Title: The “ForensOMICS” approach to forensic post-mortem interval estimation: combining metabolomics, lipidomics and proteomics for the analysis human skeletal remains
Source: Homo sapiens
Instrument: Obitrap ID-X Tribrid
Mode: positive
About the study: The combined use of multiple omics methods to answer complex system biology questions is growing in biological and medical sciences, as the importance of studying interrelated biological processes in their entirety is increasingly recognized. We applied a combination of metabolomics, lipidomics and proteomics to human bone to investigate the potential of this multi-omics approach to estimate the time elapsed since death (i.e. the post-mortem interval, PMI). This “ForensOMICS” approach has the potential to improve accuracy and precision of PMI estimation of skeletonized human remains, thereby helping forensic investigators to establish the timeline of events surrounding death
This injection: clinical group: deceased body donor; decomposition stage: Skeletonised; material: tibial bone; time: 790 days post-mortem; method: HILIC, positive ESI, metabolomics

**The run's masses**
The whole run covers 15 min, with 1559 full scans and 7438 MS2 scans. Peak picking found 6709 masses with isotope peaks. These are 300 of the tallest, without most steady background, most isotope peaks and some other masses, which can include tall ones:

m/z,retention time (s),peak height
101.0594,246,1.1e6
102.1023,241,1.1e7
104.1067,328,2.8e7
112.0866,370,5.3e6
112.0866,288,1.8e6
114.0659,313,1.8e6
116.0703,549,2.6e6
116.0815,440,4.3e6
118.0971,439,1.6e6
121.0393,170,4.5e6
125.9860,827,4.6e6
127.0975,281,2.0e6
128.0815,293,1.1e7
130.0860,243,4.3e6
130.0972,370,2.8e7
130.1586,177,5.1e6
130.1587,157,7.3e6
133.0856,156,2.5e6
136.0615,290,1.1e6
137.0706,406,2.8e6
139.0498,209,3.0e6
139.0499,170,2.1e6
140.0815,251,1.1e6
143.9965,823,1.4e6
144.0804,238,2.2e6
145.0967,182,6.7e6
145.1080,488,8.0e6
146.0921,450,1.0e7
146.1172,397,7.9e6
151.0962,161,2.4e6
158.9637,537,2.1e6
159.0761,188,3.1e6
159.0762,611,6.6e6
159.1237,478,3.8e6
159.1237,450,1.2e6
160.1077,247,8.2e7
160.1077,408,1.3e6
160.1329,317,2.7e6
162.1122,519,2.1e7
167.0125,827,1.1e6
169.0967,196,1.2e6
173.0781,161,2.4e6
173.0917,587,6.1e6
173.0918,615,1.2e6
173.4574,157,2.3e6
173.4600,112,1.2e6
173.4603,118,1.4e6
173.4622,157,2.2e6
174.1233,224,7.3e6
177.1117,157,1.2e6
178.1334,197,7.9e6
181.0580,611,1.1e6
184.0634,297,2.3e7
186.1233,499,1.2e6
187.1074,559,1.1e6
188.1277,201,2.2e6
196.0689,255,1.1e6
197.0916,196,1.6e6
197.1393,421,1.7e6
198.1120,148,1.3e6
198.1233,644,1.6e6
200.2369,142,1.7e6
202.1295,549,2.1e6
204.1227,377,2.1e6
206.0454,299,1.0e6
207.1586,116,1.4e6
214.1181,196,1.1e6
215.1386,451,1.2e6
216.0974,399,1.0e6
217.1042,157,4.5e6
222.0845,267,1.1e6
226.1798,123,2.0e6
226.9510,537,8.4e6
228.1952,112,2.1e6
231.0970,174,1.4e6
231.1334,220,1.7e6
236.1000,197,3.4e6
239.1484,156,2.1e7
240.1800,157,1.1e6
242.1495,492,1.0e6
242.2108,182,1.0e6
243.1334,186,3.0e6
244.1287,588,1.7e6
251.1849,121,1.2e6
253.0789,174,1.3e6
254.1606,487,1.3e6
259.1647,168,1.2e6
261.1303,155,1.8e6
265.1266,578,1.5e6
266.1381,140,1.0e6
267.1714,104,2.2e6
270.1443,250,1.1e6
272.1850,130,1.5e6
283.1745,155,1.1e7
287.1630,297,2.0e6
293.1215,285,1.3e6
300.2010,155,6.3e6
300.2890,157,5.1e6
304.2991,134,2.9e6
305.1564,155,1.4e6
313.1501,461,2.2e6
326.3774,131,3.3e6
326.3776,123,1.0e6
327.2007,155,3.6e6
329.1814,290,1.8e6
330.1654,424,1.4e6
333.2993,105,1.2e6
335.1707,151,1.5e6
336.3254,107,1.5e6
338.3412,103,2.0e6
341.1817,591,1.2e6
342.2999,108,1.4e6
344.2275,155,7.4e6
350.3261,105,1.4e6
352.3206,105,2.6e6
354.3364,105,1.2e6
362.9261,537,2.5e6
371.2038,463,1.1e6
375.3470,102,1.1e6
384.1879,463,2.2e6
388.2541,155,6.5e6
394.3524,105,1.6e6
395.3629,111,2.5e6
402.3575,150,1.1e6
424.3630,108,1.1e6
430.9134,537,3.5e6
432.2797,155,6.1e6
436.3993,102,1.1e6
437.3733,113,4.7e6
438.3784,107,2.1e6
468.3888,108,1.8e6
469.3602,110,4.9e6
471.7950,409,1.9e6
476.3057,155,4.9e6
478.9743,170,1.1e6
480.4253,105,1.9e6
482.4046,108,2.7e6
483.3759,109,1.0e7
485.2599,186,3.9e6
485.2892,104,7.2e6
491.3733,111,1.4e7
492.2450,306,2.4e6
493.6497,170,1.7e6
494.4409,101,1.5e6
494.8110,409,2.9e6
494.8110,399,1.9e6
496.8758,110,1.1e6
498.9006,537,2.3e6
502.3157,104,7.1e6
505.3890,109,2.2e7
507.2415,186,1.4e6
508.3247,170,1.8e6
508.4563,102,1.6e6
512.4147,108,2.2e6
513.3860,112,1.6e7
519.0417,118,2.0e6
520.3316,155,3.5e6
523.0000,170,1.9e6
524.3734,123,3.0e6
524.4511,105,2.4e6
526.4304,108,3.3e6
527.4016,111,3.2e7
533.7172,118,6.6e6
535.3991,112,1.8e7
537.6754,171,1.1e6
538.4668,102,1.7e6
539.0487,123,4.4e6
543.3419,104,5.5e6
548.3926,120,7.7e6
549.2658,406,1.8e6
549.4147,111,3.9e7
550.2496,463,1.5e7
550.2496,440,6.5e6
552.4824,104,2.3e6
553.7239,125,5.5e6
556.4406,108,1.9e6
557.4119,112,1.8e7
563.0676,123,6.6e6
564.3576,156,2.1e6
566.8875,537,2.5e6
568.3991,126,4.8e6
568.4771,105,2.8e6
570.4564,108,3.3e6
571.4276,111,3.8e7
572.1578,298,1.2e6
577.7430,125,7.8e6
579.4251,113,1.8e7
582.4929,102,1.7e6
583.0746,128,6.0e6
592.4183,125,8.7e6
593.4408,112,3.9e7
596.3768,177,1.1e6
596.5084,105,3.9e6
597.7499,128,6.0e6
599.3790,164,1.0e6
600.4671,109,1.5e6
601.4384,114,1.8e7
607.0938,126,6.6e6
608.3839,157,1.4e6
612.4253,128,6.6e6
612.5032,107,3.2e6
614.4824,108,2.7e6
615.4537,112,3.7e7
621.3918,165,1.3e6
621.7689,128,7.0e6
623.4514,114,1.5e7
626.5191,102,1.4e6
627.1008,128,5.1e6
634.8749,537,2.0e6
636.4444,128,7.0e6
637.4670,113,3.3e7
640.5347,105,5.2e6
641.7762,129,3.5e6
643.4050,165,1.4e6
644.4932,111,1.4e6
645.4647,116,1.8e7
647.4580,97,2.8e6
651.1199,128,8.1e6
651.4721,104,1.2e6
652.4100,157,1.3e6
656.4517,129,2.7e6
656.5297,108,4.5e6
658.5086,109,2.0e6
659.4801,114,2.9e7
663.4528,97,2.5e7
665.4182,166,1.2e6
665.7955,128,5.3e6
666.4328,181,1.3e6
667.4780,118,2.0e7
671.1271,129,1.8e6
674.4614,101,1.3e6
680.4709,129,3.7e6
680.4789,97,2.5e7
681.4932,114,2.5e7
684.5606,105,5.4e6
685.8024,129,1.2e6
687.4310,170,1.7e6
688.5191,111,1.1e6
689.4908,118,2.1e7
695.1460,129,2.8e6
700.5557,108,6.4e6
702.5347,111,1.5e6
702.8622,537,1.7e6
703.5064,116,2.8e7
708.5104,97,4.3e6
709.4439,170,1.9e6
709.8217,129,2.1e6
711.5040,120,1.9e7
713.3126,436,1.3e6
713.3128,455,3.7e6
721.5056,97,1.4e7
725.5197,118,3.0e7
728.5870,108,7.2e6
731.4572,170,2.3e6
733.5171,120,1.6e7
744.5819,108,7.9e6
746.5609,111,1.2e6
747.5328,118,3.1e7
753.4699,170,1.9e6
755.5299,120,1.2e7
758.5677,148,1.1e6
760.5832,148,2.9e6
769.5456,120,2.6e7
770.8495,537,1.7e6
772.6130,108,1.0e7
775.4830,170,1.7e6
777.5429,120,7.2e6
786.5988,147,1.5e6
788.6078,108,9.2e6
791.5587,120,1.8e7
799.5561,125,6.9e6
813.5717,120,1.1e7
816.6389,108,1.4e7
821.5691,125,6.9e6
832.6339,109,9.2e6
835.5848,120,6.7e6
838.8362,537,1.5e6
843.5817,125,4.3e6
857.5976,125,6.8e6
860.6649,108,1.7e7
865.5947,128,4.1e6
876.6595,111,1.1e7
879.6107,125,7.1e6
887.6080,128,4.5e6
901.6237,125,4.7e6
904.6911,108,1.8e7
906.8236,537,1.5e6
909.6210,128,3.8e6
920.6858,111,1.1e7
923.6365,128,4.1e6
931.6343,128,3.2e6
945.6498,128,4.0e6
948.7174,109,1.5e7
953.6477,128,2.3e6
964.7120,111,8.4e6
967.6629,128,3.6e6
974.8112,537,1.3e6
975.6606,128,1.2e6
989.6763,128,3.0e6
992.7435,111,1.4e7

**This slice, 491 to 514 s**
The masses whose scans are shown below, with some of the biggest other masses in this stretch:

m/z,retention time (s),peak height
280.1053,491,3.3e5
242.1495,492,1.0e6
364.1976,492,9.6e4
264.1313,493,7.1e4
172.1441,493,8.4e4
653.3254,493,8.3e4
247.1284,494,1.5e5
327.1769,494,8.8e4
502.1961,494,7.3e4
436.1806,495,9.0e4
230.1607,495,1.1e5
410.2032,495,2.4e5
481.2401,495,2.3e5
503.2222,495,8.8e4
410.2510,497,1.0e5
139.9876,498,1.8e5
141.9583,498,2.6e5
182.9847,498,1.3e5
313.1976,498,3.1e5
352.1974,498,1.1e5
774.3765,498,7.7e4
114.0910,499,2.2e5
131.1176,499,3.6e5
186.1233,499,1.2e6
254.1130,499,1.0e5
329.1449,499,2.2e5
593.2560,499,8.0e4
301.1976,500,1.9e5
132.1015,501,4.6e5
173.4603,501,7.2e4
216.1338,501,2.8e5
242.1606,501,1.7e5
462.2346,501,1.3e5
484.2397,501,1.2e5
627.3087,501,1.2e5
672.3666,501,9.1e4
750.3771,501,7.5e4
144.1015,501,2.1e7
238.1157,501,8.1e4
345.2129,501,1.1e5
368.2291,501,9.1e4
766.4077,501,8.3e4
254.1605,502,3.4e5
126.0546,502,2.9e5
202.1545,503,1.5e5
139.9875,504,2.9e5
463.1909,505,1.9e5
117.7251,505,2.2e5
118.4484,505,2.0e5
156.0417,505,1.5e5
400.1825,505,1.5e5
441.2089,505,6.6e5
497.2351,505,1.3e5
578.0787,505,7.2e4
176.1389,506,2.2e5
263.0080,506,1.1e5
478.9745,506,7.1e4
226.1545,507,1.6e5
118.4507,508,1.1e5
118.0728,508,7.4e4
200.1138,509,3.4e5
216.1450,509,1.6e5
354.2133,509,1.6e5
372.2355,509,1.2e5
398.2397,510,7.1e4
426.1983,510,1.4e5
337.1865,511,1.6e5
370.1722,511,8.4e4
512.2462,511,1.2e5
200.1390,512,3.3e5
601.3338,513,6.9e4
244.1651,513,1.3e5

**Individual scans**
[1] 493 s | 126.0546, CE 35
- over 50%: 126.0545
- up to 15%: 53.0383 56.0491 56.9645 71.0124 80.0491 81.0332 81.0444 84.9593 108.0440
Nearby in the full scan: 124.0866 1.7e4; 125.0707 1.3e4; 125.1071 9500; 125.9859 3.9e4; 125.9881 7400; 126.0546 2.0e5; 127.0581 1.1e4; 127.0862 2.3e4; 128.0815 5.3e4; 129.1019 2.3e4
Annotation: C6H8NO2+; most likely C6H7NO2 as [M+H]+. No structure assigned. Confidence 0.78.
Ranked candidates for C6H7NO2 [M+H]+:
7-methyl-4H-1,4-oxazepin-5-one, CC1=CC(=O)NC=CO1 (0.09)
2-methyl-4H-1,4-oxazepin-5-one, CC1=CNC(=O)C=CO1 (0.06)
Cc1occc(=O)c1N (in silico) (0.04)
2-methyl-1,4-oxazepin-6-ol, CC1=CN=CC(O)=CO1 (0.03)
Cc1c(N)occc1=O (in silico) (0.03)
other (0.75)
Annotated peaks:
126.0545 C6H8NO2+ (precursor)
108.0440 C6H6NO+
81.0332 C5H5O+
80.0491 C5H6N+
71.0124 C3H3O2+
56.0491 C3H6N+
53.0383 C4H5+

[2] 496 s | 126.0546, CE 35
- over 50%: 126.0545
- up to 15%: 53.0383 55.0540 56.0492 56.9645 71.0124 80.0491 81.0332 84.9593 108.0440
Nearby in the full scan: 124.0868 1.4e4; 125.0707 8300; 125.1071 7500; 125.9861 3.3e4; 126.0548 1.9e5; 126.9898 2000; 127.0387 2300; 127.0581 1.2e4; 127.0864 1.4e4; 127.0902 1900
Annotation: C6H8NO2+; most likely C6H7NO2 as [M+H]+. No structure assigned. Confidence 0.79.
Ranked candidates for C6H7NO2 [M+H]+:
7-methyl-4H-1,4-oxazepin-5-one, CC1=CC(=O)NC=CO1 (0.09)
2-methyl-4H-1,4-oxazepin-5-one, CC1=CNC(=O)C=CO1 (0.06)
Cc1occc(=O)c1N (in silico) (0.04)
2-methyl-1,4-oxazepin-6-ol, CC1=CN=CC(O)=CO1 (0.03)
Cc1c(N)occc1=O (in silico) (0.03)
other (0.75)
Annotated peaks:
126.0545 C6H8NO2+ (precursor)
108.0440 C6H6NO+
81.0332 C5H5O+
80.0491 C5H6N+
71.0124 C3H3O2+
56.0492 C3H6N+
55.0540 C4H7+
53.0383 C4H5+

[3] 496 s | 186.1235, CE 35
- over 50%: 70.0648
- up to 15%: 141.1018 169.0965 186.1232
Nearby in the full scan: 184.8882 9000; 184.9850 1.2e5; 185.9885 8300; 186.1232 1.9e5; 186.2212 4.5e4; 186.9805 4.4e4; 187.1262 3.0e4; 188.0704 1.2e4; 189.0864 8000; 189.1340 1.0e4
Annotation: C8H16N3O2+; most likely C8H15N3O2 as [M+H]+. No structure assigned. Confidence 0.99.
Ranked candidates for C8H15N3O2 [M+H]+:
N-[(2S)-1-amino-1-oxopropan-2-yl]pyrrolidine-2-carboxamide, CC(NC(=O)C1CCCN1)C(N)=O (0.32)
other (0.68)
Annotated peaks:
186.1232 C8H16N3O2+ (precursor)
141.1018 C7H13N2O+
70.0648 C4H8N+

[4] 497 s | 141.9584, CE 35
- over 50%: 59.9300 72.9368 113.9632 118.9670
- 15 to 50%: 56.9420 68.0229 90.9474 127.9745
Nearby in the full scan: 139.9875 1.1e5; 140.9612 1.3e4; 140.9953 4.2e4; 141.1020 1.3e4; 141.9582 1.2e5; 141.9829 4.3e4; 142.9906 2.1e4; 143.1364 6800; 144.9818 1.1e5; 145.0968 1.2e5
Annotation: Likely inorganic or metal-containing ion. Confidence 0.80.

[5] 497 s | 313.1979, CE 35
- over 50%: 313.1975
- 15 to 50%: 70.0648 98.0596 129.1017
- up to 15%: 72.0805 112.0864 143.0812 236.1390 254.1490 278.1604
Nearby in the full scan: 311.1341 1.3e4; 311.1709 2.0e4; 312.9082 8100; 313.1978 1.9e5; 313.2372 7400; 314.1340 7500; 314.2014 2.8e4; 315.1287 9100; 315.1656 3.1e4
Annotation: C13H25N6O3+; most likely C13H24N6O3 as [M+H]+. No structure assigned. Confidence 0.75. Likely class: Carboxylic acids and derivatives.
Annotated peaks:
313.1975 C13H25N6O3+ (precursor)
278.1604 C13H20N5O2+
254.1490 C12H20N3O3+
236.1390 C12H18N3O2+
143.0812 C6H11N2O2+
129.1017 C6H13N2O+
112.0864 C5H10N3+
98.0596 C5H8NO+
72.0805 C4H10N+
70.0648 C4H8N+

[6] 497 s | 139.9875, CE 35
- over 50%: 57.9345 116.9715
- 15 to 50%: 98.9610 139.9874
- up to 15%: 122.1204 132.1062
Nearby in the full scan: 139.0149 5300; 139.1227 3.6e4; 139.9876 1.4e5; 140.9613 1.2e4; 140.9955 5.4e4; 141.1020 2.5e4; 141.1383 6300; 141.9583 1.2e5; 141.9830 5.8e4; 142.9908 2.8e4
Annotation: Likely inorganic or metal-containing ion. Confidence 0.80.

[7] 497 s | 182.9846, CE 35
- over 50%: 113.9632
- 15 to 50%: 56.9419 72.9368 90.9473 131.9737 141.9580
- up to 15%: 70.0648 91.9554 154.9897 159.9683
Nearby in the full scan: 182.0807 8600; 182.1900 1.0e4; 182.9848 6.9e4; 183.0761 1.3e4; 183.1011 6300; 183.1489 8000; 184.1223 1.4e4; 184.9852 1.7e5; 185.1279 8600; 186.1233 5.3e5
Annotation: Likely inorganic or metal-containing ion. Confidence 0.80.

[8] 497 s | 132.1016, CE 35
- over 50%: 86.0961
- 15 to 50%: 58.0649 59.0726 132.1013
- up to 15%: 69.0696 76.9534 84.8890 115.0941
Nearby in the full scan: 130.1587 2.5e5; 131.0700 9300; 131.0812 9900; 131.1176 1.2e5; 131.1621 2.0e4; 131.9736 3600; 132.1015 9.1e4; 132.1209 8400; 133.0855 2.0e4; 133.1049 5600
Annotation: [M+H]+ of C6H13NO2; a weak lead is Isoleucine, CCC(C)C(N)C(=O)O or something close to it. Confidence 0.51. Likely class: Carboxylic acids and derivatives.
Annotated peaks:
132.1013 C6H14NO2+ (precursor)
86.0961 C5H12N+
69.0696 C5H9+
58.0649 C3H8N+

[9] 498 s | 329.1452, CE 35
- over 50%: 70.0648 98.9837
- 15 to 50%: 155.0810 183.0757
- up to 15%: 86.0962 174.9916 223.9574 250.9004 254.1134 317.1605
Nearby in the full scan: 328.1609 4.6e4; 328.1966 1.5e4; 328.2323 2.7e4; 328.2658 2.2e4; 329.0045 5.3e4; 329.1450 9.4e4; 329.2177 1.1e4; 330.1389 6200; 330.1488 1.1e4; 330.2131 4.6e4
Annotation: Ion formula probably C13H21N4O6+. Confidence 0.58.
Ranked candidates for C13H20N4O6 [M+H]+:
CC(NC(=O)C1CCCN1C(=O)CNC=O)C(=O)NCC(=O)O (in silico) (0.15)
other (0.85)
Annotated peaks:
254.1134 C11H16N3O4+
183.0757 C8H11N2O3+
155.0810 C7H11N2O2+
86.0962 C5H12N+
70.0648 C4H8N+

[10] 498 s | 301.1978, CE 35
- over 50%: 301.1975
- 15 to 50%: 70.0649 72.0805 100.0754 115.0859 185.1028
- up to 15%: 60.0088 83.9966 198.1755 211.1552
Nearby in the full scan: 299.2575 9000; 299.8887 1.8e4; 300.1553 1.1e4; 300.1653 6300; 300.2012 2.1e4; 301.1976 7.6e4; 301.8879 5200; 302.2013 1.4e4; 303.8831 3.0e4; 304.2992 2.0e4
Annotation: C12H25N6O3+; most likely C12H24N6O3 as [M+H]+. No structure assigned. A better scan would help confirm this. Confidence 0.84.
Annotated peaks:
301.1975 C12H25N6O3+ (precursor)
211.1552 C10H19N4O+
185.1028 C7H13N4O2+
115.0859 C5H11N2O+
100.0754 C5H10NO+
72.0805 C4H10N+
70.0649 C4H8N+
60.0088 CH2NO2+

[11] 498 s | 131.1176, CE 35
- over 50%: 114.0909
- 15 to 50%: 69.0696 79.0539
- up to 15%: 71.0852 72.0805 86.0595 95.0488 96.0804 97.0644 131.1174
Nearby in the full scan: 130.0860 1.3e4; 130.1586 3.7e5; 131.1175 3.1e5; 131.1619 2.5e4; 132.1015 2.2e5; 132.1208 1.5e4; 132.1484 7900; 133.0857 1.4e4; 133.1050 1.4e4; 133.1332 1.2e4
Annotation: Tentatively epsilon-aminocaproamide, NCCCCCC(N)=O (C6H14N2O, [M+H]+). Confidence 0.56.
Ranked candidates for C6H14N2O [M+H]+:
epsilon-aminocaproamide, NCCCCCC(N)=O (0.56)
other (0.44)
Annotated peaks:
131.1174 C6H15N2O+ (precursor)
114.0909 C6H12NO+
96.0804 C6H10N+
72.0805 C4H10N+
71.0852 C5H11+
69.0696 C5H9+

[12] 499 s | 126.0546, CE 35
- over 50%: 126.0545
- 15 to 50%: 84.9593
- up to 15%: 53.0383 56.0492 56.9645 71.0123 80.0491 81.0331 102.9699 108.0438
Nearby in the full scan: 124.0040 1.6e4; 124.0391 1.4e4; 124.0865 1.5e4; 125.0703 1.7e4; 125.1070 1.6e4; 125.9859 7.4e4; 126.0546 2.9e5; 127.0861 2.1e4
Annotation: C6H8NO2+; most likely C6H7NO2 as [M+H]+. No structure assigned. Confidence 0.80.
Ranked candidates for C6H7NO2 [M+H]+:
7-methyl-4H-1,4-oxazepin-5-one, CC1=CC(=O)NC=CO1 (0.09)
2-methyl-4H-1,4-oxazepin-5-one, CC1=CNC(=O)C=CO1 (0.06)
Cc1occc(=O)c1N (in silico) (0.04)
2-methyl-1,4-oxazepin-6-ol, CC1=CN=CC(O)=CO1 (0.03)
Cc1c(N)occc1=O (in silico) (0.03)
other (0.75)
Annotated peaks:
126.0545 C6H8NO2+ (precursor)
108.0438 C6H6NO+
81.0331 C5H5O+
80.0491 C5H6N+
71.0123 C3H3O2+
56.0492 C3H6N+
53.0383 C4H5+

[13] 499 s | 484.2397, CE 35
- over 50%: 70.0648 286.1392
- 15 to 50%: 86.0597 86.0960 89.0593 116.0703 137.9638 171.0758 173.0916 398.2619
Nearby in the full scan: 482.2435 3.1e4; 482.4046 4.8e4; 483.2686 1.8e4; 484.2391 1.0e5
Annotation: No confident formula. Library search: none.

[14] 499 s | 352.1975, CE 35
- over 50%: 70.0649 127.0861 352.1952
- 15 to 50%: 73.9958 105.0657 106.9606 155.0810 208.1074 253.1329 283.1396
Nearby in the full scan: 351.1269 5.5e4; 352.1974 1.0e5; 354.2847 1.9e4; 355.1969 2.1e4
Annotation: Ion formula probably C16H26N5O4+. A better scan would help confirm this. Confidence 0.72.
Annotated peaks:
352.1952 C16H26N5O4+ (precursor)
283.1396 C12H19N4O4+
208.1074 C10H14N3O2+
155.0810 C7H11N2O2+
127.0861 C6H11N2O+
105.0657 C3H9N2O2+
70.0649 C4H8N+

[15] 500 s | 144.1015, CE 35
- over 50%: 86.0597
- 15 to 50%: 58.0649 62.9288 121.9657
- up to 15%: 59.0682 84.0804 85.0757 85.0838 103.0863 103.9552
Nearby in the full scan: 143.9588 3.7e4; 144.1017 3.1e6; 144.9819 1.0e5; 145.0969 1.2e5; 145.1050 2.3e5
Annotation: The ion is C7H14NO2+. Confidence 0.99.
Annotated peaks:
86.0597 C4H8NO+
84.0804 C5H10N+
58.0649 C3H8N+

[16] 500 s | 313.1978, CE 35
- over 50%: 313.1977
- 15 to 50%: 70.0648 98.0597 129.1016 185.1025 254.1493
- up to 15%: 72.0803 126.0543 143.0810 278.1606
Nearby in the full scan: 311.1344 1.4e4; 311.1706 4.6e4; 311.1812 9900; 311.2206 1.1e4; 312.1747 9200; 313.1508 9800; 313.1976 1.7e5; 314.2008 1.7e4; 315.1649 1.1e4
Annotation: C13H25N6O3+; most likely C13H24N6O3 as [M+H]+. No structure assigned. Confidence 0.74.
Annotated peaks:
313.1977 C13H25N6O3+ (precursor)
278.1606 C13H20N5O2+
254.1493 C12H20N3O3+
185.1025 C7H13N4O2+
143.0810 C6H11N2O2+
129.1016 C6H13N2O+
126.0543 C6H8NO2+
98.0597 C5H8NO+
72.0803 C4H10N+
70.0648 C4H8N+

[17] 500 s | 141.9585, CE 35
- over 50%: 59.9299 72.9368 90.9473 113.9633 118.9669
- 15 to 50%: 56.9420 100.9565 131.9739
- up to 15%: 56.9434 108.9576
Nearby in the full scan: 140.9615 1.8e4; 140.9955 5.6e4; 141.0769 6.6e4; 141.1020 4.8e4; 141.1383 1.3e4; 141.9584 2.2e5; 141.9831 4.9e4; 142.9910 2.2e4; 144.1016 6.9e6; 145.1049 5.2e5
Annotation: Likely inorganic or metal-containing ion. Confidence 0.80.

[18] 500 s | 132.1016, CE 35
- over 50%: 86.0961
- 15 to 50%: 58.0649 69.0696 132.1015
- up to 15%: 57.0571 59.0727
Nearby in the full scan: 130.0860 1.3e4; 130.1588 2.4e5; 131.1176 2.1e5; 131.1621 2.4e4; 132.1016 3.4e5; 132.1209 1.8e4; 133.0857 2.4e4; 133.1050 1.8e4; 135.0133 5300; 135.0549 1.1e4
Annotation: The ion is C6H14NO2+. Confidence 1.00. Likely class: Carboxylic acids and derivatives.
Annotated peaks:
132.1015 C6H14NO2+ (precursor)
86.0961 C5H12N+
69.0696 C5H9+
58.0649 C3H8N+

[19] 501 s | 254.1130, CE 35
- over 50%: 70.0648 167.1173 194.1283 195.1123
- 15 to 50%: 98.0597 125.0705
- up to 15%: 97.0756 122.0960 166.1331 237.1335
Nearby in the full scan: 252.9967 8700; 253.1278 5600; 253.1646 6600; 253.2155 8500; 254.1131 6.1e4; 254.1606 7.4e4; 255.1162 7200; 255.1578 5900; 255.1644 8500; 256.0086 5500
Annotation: Ion formula probably C11H16N3O4+. Confidence 0.81. The spectrum may be mixed.
Annotated peaks:
195.1123 C10H15N2O2+
167.1173 C9H15N2O+
166.1331 C9H16N3+
125.0705 C6H9N2O+
122.0960 C8H12N+
98.0597 C5H8NO+
97.0756 C5H9N2+
70.0648 C4H8N+

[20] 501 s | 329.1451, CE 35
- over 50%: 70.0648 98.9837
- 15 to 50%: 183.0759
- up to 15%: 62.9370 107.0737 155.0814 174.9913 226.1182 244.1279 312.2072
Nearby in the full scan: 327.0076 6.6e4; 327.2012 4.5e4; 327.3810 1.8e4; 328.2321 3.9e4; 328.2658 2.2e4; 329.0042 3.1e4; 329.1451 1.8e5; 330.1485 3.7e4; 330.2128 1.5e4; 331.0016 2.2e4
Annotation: Ion formula probably C13H21N4O6+. Confidence 0.58.
Ranked candidates for C13H20N4O6 [M+H]+:
CC(NC(=O)C1CCCN1C(=O)CNC=O)C(=O)NCC(=O)O (in silico) (0.15)
other (0.85)
Annotated peaks:
226.1182 C10H16N3O3+
183.0759 C8H11N2O3+
155.0814 C7H11N2O2+
70.0648 C4H8N+

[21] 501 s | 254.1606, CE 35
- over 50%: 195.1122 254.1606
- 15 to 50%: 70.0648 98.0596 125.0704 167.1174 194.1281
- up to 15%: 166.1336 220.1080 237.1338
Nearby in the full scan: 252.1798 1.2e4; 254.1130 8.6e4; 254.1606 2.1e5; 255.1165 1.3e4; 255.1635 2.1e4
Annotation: [M+H]+ of C11H19N5O2; a weak lead is Verpacamide A, NC(N)=NCCCC1NC(=O)C2CCCN2C1=O or something close to it. Confidence 0.58. Likely class: Carboxylic acids and derivatives.
Annotated peaks:
254.1606 C11H20N5O2+ (precursor)
237.1338 C11H17N4O2+
195.1122 C10H15N2O2+
194.1281 C10H16N3O+
167.1174 C9H15N2O+
166.1336 C9H16N3+
125.0704 C6H9N2O+
98.0596 C5H8NO+
70.0648 C4H8N+

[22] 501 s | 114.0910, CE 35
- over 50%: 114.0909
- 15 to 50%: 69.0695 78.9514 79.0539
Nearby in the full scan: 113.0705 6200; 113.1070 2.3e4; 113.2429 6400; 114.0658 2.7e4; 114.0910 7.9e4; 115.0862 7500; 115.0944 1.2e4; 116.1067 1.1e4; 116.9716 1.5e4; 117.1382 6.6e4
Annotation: Elutes with scan 11, and the two masses fit one molecule, C6H14N2O, as [M+H]+ there and [M+H-NH3]+ here. So this ion is probably C6H12NO+.
Annotated peaks:
114.0909 C6H12NO+ (precursor)
79.0539 C6H7+
69.0695 C5H9+

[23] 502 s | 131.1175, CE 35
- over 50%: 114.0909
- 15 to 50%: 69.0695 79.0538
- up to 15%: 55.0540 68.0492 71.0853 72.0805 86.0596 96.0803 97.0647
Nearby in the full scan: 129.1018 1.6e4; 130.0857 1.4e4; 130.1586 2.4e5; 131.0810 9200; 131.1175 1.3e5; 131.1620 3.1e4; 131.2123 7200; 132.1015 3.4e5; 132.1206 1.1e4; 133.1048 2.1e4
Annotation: Tentatively epsilon-aminocaproamide, NCCCCCC(N)=O (C6H14N2O, [M+H]+). Confidence 0.56.
Ranked candidates for C6H14N2O [M+H]+:
epsilon-aminocaproamide, NCCCCCC(N)=O (0.56)
other (0.44)
Annotated peaks:
114.0909 C6H12NO+
96.0803 C6H10N+
86.0596 C4H8NO+
72.0805 C4H10N+
71.0853 C5H11+
69.0695 C5H9+
68.0492 C4H6N+
55.0540 C4H7+

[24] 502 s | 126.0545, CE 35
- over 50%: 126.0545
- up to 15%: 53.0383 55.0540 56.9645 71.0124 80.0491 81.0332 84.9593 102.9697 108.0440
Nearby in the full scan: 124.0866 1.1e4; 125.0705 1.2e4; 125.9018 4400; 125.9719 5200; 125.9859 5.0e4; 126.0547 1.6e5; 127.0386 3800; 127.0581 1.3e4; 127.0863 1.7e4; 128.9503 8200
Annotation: C6H8NO2+; most likely C6H7NO2 as [M+H]+. No structure assigned. Confidence 0.80.
Ranked candidates for C6H7NO2 [M+H]+:
7-methyl-4H-1,4-oxazepin-5-one, CC1=CC(=O)NC=CO1 (0.09)
2-methyl-4H-1,4-oxazepin-5-one, CC1=CNC(=O)C=CO1 (0.06)
Cc1occc(=O)c1N (in silico) (0.04)
2-methyl-1,4-oxazepin-6-ol, CC1=CN=CC(O)=CO1 (0.03)
Cc1c(N)occc1=O (in silico) (0.03)
other (0.75)
Annotated peaks:
126.0545 C6H8NO2+ (precursor)
108.0440 C6H6NO+
81.0332 C5H5O+
80.0491 C5H6N+
71.0124 C3H3O2+
55.0540 C4H7+
53.0383 C4H5+

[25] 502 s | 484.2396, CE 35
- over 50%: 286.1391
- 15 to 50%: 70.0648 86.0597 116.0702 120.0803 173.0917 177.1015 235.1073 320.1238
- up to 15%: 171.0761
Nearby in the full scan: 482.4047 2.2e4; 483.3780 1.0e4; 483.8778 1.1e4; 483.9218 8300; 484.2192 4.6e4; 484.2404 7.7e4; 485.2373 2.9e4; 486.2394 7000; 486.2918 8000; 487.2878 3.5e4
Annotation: No confident formula. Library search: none.

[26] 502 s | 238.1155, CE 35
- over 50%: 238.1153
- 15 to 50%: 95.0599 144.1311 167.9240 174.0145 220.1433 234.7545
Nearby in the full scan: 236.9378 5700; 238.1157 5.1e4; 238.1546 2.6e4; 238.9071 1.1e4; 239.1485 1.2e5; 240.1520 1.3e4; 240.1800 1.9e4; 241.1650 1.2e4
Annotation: The ion is C9H17N3NaO3+. This ion alone may not settle the call.

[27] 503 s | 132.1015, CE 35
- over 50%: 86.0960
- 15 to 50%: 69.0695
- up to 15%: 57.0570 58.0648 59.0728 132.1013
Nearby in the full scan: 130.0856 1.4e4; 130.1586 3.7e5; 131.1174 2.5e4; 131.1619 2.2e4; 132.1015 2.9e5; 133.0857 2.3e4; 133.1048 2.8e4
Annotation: The ion is C6H14NO2+. Confidence 1.00. Likely class: Carboxylic acids and derivatives.
Annotated peaks:
132.1013 C6H14NO2+ (precursor)
86.0960 C5H12N+
69.0695 C5H9+
58.0648 C3H8N+

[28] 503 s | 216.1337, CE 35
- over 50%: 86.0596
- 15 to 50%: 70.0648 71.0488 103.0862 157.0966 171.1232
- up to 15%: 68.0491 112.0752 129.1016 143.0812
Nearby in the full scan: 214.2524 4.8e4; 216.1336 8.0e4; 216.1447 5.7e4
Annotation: C9H18N3O3+; most likely C9H17N3O3 as [M+H]+. No structure assigned. Confidence 0.92. Likely class: Carboxylic acids and derivatives.
Ranked candidates for C9H17N3O3 [M+H]+:
CCNC(=O)CNC(=O)C1CC(O)CN1 (0.43)
CN(C)C(=O)CNC(=O)C1CC(O)CN1 (0.36)
other (0.21)
Annotated peaks:
157.0966 C7H13N2O2+
143.0812 C6H11N2O2+
129.1016 C6H13N2O+
112.0752 C6H10NO+
103.0862 C4H11N2O+
86.0596 C4H8NO+
71.0488 C4H7O+
70.0648 C4H8N+
68.0491 C4H6N+

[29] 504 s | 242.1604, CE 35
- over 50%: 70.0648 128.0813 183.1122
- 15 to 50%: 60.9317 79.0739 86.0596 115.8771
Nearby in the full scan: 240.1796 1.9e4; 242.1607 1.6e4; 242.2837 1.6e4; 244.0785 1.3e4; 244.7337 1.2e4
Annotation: C10H20N5O2+; most likely C10H19N5O2 as [M+H]+. No structure assigned. Confidence 0.95. Likely class: Carboxylic acids and derivatives.
Ranked candidates for C10H19N5O2 [M+H]+:
NC(=O)C1CCCN1C(=O)CCCN=C(N)N (in silico) (0.15)
NC(N)=NCCCC(=O)NC(=O)C1CCCN1 (in silico) (0.04)
NC(N)=NCCCC(=O)NC1CCCNC1=O (in silico) (0.03)
other (0.78)
Annotated peaks:
183.1122 C9H15N2O2+
128.0813 C5H10N3O+
86.0596 C4H8NO+
70.0648 C4H8N+

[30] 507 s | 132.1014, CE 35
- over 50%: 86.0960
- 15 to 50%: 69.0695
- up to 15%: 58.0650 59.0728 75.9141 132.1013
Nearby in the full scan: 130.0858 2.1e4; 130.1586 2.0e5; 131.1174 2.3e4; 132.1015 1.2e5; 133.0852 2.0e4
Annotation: C6H14NO2+; most likely C6H13NO2 as [M+H]+. No structure assigned. Confidence 0.99. Likely class: Carboxylic acids and derivatives.
Ranked candidates for C6H13NO2 [M+H]+:
Isoleucine, CCC(C)C(N)C(=O)O (0.36)
other (0.64)
Annotated peaks:
132.1013 C6H14NO2+ (precursor)
86.0960 C5H12N+
69.0695 C5H9+
58.0650 C3H8N+

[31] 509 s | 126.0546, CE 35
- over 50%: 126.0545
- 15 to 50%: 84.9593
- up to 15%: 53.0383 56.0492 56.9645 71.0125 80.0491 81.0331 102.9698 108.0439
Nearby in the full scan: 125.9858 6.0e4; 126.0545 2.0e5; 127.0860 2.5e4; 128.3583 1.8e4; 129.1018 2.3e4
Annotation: C6H8NO2+; most likely C6H7NO2 as [M+H]+. No structure assigned. Confidence 0.80.
Ranked candidates for C6H7NO2 [M+H]+:
7-methyl-4H-1,4-oxazepin-5-one, CC1=CC(=O)NC=CO1 (0.09)
2-methyl-4H-1,4-oxazepin-5-one, CC1=CNC(=O)C=CO1 (0.06)
Cc1occc(=O)c1N (in silico) (0.04)
2-methyl-1,4-oxazepin-6-ol, CC1=CN=CC(O)=CO1 (0.03)
Cc1c(N)occc1=O (in silico) (0.03)
other (0.75)
Annotated peaks:
126.0545 C6H8NO2+ (precursor)
108.0439 C6H6NO+
81.0331 C5H5O+
80.0491 C5H6N+
71.0125 C3H3O2+
56.0492 C3H6N+
53.0383 C4H5+

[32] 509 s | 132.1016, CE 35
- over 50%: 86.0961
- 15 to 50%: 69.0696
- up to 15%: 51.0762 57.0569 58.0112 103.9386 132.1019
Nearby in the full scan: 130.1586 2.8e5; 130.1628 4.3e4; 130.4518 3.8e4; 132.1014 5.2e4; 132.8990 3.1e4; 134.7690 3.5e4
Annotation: Likely Isoleucine, CCC(C)C(N)C(=O)O or a close isomer (C6H13NO2, [M+H]+). Confidence 0.83.
Annotated peaks:
132.1019 C6H14NO2+ (precursor)
86.0961 C5H12N+
69.0696 C5H9+

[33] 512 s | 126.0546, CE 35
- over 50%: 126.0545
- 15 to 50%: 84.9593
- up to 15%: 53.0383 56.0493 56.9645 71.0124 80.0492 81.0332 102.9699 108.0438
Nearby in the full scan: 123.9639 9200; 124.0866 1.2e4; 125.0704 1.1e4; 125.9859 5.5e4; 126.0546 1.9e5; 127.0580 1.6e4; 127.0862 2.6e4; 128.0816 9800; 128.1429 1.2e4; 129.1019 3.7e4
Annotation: C6H8NO2+; most likely C6H7NO2 as [M+H]+. No structure assigned. Confidence 0.80.
Ranked candidates for C6H7NO2 [M+H]+:
7-methyl-4H-1,4-oxazepin-5-one, CC1=CC(=O)NC=CO1 (0.09)
2-methyl-4H-1,4-oxazepin-5-one, CC1=CNC(=O)C=CO1 (0.06)
Cc1occc(=O)c1N (in silico) (0.04)
2-methyl-1,4-oxazepin-6-ol, CC1=CN=CC(O)=CO1 (0.03)
Cc1c(N)occc1=O (in silico) (0.03)
other (0.75)
Annotated peaks:
126.0545 C6H8NO2+ (precursor)
108.0438 C6H6NO+
81.0332 C5H5O+
80.0492 C5H6N+
71.0124 C3H3O2+
56.0493 C3H6N+
53.0383 C4H5+

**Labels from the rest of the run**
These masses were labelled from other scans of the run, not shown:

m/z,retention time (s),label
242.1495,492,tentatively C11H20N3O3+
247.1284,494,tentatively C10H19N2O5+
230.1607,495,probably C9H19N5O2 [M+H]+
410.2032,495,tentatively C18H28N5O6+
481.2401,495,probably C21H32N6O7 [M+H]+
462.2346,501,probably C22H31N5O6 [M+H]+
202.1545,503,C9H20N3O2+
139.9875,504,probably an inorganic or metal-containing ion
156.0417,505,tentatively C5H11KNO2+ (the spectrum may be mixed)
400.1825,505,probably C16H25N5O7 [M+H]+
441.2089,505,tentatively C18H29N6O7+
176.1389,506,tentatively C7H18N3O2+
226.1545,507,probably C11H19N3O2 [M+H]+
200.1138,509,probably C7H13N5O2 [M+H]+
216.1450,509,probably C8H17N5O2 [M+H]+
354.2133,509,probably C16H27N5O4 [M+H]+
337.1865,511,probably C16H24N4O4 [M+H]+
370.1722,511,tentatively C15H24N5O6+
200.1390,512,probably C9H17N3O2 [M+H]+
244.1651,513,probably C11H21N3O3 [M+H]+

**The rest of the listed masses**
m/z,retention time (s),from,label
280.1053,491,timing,probably [M+K]+ of the molecule that gives 242.1495 (tentatively C11H19N3O3)
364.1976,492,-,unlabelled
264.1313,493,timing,probably [M+Na]+ of the molecule that gives 242.1495 (tentatively C11H19N3O3)
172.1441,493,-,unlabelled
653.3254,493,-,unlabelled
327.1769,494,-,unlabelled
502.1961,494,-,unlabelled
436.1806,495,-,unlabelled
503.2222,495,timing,probably [M+Na]+ of the molecule that gives 481.2401 (C21H32N6O7)
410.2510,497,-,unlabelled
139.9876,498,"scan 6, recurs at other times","probably an inorganic or metal-containing ion (perhaps background, or a peak's tail)"
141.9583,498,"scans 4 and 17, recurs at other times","probably an inorganic or metal-containing ion (perhaps background, or a peak's tail)"
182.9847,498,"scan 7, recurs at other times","probably an inorganic or metal-containing ion (perhaps background, or a peak's tail)"
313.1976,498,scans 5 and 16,probably C13H24N6O3 [M+H]+
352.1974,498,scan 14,tentatively C16H26N5O4+
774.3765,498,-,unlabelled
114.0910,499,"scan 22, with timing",probably [M+H-NH3]+ of the molecule that gives 131.1176 (tentatively epsilon-aminocaproamide)
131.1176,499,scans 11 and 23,"tentatively epsilon-aminocaproamide, C6H14N2O [M+H]+"
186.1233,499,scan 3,probably C8H15N3O2 [M+H]+
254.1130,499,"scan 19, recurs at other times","tentatively C11H16N3O4+ (the spectrum may be mixed) (perhaps background, or a peak's tail)"
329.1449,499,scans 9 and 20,tentatively C13H21N4O6+
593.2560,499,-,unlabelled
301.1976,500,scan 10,probably C12H24N6O3 [M+H]+
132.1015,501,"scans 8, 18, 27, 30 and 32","likely Isoleucine or an isomer, C6H13NO2 [M+H]+"
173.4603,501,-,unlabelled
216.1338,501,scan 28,probably C9H17N3O3 [M+H]+
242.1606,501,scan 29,probably C10H19N5O2 [M+H]+
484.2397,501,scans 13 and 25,unlabelled
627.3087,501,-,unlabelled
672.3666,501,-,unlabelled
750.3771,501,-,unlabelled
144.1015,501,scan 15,C7H14NO2+
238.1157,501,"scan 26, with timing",probably [M+Na]+ of the molecule that gives 216.1338 (C9H17N3O3)
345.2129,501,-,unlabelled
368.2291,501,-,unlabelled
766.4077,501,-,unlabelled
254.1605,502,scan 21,"tentatively Verpacamide A or an isomer, C11H19N5O2 [M+H]+"
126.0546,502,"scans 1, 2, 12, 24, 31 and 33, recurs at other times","probably C6H7NO2 [M+H]+ (perhaps background, or a peak's tail)"
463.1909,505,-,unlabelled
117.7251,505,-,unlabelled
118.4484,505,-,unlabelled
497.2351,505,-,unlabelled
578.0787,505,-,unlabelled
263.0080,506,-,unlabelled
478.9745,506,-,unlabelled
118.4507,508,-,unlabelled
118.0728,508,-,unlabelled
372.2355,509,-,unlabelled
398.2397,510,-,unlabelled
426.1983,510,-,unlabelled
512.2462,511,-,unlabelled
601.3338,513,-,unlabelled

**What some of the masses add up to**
- At 492 s, 3 masses probably come from one molecule, C11H19N3O3: 242.1495 [M+H]+, 264.1313 [M+Na]+ and 280.1053 [M+K]+.
- At 495 s, 2 masses probably come from one molecule, C21H32N6O7: 481.2401 [M+H]+ and 503.2222 [M+Na]+.
- At 499 s, 2 masses probably come from one molecule, tentatively epsilon-aminocaproamide (C6H14N2O): 131.1176 [M+H]+ and 114.0910 [M+H-NH3]+.
- At 501 s, 2 masses probably come from one molecule, C9H17N3O3: 216.1338 [M+H]+ and 238.1157 [M+Na]+.